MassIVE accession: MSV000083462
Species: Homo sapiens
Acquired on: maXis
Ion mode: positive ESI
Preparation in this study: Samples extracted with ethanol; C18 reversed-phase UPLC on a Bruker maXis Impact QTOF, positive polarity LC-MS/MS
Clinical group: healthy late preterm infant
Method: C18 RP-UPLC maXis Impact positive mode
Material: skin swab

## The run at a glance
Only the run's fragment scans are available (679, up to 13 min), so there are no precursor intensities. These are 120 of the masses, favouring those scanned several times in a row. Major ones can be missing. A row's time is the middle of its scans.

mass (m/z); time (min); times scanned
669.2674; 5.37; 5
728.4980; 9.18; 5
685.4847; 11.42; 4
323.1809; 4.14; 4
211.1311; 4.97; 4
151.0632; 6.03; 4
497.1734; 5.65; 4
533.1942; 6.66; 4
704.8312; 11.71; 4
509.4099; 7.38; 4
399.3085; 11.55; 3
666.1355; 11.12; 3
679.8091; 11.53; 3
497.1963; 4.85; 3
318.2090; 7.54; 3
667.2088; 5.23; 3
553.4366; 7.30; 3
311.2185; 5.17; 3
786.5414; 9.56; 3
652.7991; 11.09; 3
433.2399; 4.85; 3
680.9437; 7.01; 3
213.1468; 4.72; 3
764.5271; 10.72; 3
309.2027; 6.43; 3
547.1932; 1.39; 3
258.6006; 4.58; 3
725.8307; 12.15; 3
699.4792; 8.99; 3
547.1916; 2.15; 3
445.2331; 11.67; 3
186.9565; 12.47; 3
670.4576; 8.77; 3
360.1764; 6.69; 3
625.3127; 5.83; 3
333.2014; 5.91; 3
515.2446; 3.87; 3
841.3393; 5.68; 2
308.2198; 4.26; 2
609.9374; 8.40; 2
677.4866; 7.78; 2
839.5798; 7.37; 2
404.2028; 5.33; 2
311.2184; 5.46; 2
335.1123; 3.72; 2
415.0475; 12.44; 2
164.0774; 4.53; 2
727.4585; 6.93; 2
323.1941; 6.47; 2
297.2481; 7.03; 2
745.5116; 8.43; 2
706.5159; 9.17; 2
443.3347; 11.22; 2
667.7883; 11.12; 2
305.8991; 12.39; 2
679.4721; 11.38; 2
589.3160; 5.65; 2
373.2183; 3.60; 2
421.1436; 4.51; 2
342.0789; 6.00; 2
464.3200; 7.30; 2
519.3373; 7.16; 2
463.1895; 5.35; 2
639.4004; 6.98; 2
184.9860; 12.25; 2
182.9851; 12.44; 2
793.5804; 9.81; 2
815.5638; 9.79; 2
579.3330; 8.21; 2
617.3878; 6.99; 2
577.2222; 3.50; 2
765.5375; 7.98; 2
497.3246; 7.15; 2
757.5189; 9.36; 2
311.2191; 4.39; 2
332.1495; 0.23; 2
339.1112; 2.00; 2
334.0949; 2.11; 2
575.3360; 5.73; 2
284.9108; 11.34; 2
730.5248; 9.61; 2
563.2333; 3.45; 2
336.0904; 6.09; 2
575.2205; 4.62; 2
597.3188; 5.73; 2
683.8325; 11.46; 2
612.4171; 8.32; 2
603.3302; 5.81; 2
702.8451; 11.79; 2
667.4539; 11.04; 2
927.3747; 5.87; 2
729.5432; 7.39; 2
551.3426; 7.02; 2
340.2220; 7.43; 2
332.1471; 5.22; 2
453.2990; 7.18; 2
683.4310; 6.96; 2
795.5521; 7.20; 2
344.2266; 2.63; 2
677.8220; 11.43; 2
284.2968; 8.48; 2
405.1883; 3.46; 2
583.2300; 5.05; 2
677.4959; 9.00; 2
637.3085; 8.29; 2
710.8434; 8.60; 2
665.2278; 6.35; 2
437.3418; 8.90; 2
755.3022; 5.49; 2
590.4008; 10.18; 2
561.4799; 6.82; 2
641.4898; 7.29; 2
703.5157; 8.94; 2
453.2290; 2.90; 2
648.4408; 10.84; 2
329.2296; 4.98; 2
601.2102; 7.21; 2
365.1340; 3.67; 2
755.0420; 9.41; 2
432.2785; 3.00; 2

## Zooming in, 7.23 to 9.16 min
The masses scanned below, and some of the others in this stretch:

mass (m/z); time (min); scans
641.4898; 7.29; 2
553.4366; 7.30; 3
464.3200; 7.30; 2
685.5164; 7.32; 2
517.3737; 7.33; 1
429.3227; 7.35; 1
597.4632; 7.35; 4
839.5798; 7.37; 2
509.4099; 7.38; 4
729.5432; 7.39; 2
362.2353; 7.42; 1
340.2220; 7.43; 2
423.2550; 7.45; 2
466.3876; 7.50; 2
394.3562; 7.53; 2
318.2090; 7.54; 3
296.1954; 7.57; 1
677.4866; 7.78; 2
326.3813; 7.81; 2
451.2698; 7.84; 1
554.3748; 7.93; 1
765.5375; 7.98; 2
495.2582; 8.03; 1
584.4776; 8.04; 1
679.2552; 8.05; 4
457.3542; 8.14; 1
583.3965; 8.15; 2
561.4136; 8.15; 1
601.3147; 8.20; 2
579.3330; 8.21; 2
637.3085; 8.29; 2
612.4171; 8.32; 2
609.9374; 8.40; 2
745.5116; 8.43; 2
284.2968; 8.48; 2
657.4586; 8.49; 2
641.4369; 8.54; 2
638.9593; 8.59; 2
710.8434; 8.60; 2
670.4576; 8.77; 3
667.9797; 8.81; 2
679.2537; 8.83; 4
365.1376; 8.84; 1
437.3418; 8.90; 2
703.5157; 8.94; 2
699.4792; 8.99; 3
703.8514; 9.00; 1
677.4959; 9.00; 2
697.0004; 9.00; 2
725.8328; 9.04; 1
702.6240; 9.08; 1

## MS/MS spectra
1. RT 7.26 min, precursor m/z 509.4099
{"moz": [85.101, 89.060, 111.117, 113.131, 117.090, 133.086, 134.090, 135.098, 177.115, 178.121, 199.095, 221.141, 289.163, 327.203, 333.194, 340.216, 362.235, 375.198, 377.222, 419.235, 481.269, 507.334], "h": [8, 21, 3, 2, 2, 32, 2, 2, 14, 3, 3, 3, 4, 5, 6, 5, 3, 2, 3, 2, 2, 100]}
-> Tentative composition C27H57O8+. A better scan would help confirm this. Much of the strong signal is not assigned to this ion.

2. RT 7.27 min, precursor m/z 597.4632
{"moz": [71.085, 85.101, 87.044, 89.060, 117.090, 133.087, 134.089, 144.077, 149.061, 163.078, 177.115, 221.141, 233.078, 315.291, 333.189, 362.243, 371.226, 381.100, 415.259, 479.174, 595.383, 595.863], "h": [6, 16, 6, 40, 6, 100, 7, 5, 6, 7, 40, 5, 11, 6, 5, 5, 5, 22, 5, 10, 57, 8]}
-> Ion C31H65O10+, likely [M+H]+ of C31H64O10; structure open. Class: Organooxygen compounds. A better scan would help confirm this.
Chance of each structure for C31H64O10 [M+H]+: CCCCCCCCCCCCCOCCOCCOCCOCCOCCOCCOCCOCCOCCO 21% | CC(C)CCCCCCCCCCOCCOCCOCCOCCOCCOCCOCCOCCOCCO 3% | CCCCCCCCCCC(C)COCCOCCOCCOCCOCCOCCOCCOCCOCCO 3% | not listed 73%

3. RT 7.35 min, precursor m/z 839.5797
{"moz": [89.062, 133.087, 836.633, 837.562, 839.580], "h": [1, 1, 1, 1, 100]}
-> Tentative composition C41H84NaO15+. A better scan would help confirm this.

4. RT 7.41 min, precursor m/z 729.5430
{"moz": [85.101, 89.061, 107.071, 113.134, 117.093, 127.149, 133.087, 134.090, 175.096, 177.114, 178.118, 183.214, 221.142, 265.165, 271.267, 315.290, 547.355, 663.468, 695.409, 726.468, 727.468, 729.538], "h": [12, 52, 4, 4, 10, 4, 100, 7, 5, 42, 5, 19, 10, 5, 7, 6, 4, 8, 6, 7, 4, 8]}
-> Tentative composition C37H77O13+. This ion alone may not settle the call.

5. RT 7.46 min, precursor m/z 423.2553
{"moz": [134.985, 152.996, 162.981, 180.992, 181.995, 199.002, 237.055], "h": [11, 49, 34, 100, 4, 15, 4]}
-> Ion C20H40O7P+, likely [M+H]+ of C20H39O7P; structure open. A better scan would help confirm this.
Chance of each structure for C20H39O7P [M+H]+: dibutyl 2-dibutoxyphosphorylbutanedioate, CCCCOC(=O)CC(C(=O)OCCCC)P(=O)(OCCCC)OCCCC 50% | not listed 50%

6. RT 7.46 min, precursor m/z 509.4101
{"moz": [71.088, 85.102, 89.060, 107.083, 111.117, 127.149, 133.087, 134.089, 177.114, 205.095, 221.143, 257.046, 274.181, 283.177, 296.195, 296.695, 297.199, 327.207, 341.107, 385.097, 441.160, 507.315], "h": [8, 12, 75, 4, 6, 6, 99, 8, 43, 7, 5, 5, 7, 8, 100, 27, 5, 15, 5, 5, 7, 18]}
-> Ion C27H57O8+, likely [M+H]+ of C27H56O8; structure open. Class: Organooxygen compounds. A better scan would help confirm this.
Chance of each structure for C27H56O8 [M+H]+: CCCCCCCCCCCCCOCCOCCOCCOCCOCCOCCOCCO 10% | CC(C)CCCCCCCCCCOCCOCCOCCOCCOCCOCCOCCO 8% | not listed 82%

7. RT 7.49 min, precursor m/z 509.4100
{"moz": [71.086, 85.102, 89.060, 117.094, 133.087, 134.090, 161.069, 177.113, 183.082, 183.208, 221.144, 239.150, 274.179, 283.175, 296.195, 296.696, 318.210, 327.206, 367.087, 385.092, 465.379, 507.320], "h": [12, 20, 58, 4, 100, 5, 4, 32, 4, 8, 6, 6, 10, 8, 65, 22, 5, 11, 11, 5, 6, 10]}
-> Ion C27H57O8+, likely [M+H]+ of C27H56O8; structure open. Class: Organooxygen compounds. A better scan would help confirm this.
Chance of each structure for C27H56O8 [M+H]+: CCCCCCCCCCCCCOCCOCCOCCOCCOCCOCCOCCO 10% | CC(C)CCCCCCCCCCOCCOCCOCCOCCOCCOCCOCCO 8% | not listed 82%

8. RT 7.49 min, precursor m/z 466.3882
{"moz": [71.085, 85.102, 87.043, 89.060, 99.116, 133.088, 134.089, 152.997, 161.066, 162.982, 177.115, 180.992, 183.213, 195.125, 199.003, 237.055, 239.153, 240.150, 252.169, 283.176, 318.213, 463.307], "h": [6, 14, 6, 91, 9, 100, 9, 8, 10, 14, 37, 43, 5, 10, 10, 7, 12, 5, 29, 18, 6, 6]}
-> Low-mass fragments fit 99.116 C7H15+, 89.060 C4H9O2+, 87.043 C4H7O2+, 85.102 C6H13+, 71.085 C5H11+.

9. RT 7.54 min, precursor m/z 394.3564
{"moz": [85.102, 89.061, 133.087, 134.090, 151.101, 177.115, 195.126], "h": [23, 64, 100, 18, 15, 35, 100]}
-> Ion C21H48NO5+, likely [M+NH4]+ of C21H44O5; structure open. Class: Organooxygen compounds.
Chance of each structure for C21H44O5 [M+NH4]+: 2-[2-[2-(2-tridecoxyethoxy)ethoxy]ethoxy]ethanol, CCCCCCCCCCCCCOCCOCCOCCOCCO 13% | 2-[2-[2-(2-tridecan-7-yloxyethoxy)ethoxy]ethoxy]ethanol, CCCCCCC(CCCCCC)OCCOCCOCCOCCO 6% | CCCCCCCCCCCC(C)OCCOCCOCCOCCO (in silico) 4% | not listed 77%

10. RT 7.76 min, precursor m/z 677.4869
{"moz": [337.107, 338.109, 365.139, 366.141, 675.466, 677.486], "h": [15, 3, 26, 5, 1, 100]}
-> Tentative composition C34H70NaO11+. This ion alone may not settle the call.

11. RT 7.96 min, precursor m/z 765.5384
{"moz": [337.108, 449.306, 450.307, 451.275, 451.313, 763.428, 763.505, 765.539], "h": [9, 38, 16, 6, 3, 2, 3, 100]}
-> Tentative composition C42H79NaO8P+. This ion alone may not settle the call.

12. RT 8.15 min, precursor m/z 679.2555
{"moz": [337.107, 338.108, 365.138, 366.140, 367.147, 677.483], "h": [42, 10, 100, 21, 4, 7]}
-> Formula candidates: C33H43O15+, score 0.13.

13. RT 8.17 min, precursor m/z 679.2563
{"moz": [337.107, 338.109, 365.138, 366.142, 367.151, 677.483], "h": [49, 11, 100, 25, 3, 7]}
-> Formula candidates: C33H43O15+, score 0.16.

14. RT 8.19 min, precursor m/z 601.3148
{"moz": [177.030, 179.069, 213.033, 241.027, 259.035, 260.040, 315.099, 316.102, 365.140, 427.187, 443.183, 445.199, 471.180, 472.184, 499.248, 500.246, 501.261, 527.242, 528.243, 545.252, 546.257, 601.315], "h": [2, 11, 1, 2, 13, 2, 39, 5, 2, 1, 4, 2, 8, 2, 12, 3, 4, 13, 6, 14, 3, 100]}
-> Mass differences fit C4H8 to 545.252. Ion C28H51NaO10P+, likely [M+Na]+ of C28H51O10P; structure open. A better scan would help confirm this.

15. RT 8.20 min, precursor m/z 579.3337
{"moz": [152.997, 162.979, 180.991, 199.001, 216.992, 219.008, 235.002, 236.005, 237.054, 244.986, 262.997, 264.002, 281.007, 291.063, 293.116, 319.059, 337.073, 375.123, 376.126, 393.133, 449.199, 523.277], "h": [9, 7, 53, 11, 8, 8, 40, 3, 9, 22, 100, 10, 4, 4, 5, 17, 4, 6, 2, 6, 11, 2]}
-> Comes out with scan 14, and the two masses fit one molecule, C28H51O10P, as [M+Na]+ there and [M+H]+ here. That would make the ion C28H52O10P+.
Chance of each structure for C28H51O10P [M+H]+: CCCCOC(=O)CC(C(=O)OCCCC)P(=O)(OCCCC)C(CC(=O)OCCCC)C(=O)OCCCC (in silico) 13% | not listed 87%

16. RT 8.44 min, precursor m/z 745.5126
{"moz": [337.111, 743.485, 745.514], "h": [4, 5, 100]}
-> Tentative composition C38H74NaO12+. This ion alone may not settle the call.

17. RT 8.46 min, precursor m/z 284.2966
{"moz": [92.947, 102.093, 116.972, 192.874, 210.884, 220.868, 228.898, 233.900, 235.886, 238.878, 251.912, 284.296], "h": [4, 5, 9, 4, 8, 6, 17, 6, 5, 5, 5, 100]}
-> Reads as inorganic or metal-containing ion.

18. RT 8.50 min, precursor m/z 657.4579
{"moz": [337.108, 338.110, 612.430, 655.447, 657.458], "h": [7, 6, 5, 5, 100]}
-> The ion is C34H66NaO10+. This ion alone may not settle the call.

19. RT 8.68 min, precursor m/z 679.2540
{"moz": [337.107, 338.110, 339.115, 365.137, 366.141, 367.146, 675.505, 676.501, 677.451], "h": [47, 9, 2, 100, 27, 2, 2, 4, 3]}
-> Formula candidates: C40H39O10+, score 0.16.

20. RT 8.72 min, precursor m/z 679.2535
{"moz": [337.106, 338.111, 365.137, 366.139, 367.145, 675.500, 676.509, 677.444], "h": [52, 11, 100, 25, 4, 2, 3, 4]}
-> Formula candidates: C40H39O10+, score 0.14.

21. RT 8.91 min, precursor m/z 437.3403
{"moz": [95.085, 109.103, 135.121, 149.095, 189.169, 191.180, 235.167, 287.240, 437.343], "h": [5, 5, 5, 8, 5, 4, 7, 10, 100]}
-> Tentative composition C30H45O2+.

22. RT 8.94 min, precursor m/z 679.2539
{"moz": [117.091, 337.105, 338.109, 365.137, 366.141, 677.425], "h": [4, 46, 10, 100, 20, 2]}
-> Formula candidates: C40H39O10+, score 0.18.

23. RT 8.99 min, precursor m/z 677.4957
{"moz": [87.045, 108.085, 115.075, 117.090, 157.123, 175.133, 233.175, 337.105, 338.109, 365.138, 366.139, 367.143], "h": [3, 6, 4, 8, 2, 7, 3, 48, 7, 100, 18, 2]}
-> Formula candidates: C38H70NaO8+, score 0.08.

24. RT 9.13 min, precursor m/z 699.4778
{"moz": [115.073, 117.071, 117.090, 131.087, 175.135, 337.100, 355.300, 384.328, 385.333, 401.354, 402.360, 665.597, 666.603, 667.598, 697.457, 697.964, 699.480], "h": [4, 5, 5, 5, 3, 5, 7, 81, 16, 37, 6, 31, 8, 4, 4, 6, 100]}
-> A weak lead: PC 30:4, C38H68NO8P, [M+H]+. The selected precursor is its M+1 isotope peak.

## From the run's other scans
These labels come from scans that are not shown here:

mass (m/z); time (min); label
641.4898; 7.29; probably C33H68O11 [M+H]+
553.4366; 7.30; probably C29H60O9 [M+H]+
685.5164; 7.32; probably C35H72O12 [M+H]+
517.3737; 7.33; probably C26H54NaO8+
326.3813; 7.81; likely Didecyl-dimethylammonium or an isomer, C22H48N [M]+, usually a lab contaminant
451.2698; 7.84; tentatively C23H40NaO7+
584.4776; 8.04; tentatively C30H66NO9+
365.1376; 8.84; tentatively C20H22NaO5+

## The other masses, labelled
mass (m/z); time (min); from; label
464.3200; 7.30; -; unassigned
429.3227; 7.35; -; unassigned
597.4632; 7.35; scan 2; probably C31H64O10 [M+H]+
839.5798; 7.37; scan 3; tentatively C41H84NaO15+
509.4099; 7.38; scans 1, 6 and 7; probably C27H56O8 [M+H]+
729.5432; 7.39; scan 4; tentatively C37H77O13+
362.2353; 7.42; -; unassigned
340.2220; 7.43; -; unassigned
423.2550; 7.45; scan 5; probably C20H39O7P [M+H]+
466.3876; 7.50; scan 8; unassigned
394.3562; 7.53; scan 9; probably C21H44O5 [M+NH4]+
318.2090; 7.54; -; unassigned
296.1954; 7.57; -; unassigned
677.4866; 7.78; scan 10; tentatively C34H70NaO11+
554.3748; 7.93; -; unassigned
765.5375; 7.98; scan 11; tentatively C42H79NaO8P+
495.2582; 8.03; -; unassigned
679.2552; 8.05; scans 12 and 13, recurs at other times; unassigned (perhaps background, or a peak's tail)
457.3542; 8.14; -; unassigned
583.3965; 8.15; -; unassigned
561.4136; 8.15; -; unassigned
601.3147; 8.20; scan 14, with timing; probably [M+Na]+ of the molecule that gives 579.3330 (C28H51O10P)
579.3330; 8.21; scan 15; probably C28H51O10P [M+H]+
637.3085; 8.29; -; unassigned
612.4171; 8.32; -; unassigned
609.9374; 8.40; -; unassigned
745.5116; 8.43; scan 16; tentatively C38H74NaO12+
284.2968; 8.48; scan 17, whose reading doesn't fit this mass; unassigned
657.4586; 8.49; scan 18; probably C34H66NaO10+
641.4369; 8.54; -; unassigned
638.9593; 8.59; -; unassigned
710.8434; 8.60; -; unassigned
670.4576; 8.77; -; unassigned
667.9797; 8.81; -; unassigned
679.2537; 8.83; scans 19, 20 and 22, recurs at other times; unassigned (perhaps background, or a peak's tail)
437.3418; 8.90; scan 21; tentatively C30H45O2+
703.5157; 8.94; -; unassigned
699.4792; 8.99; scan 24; perhaps an isotope peak of C38H69NO8P+
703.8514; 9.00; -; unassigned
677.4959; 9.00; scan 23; unassigned
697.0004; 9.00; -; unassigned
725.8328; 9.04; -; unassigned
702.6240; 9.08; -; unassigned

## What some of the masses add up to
- At 8.21 min, 2 masses probably come from one molecule, C28H51O10P: 579.3330 [M+H]+ and 601.3147 [M+Na]+.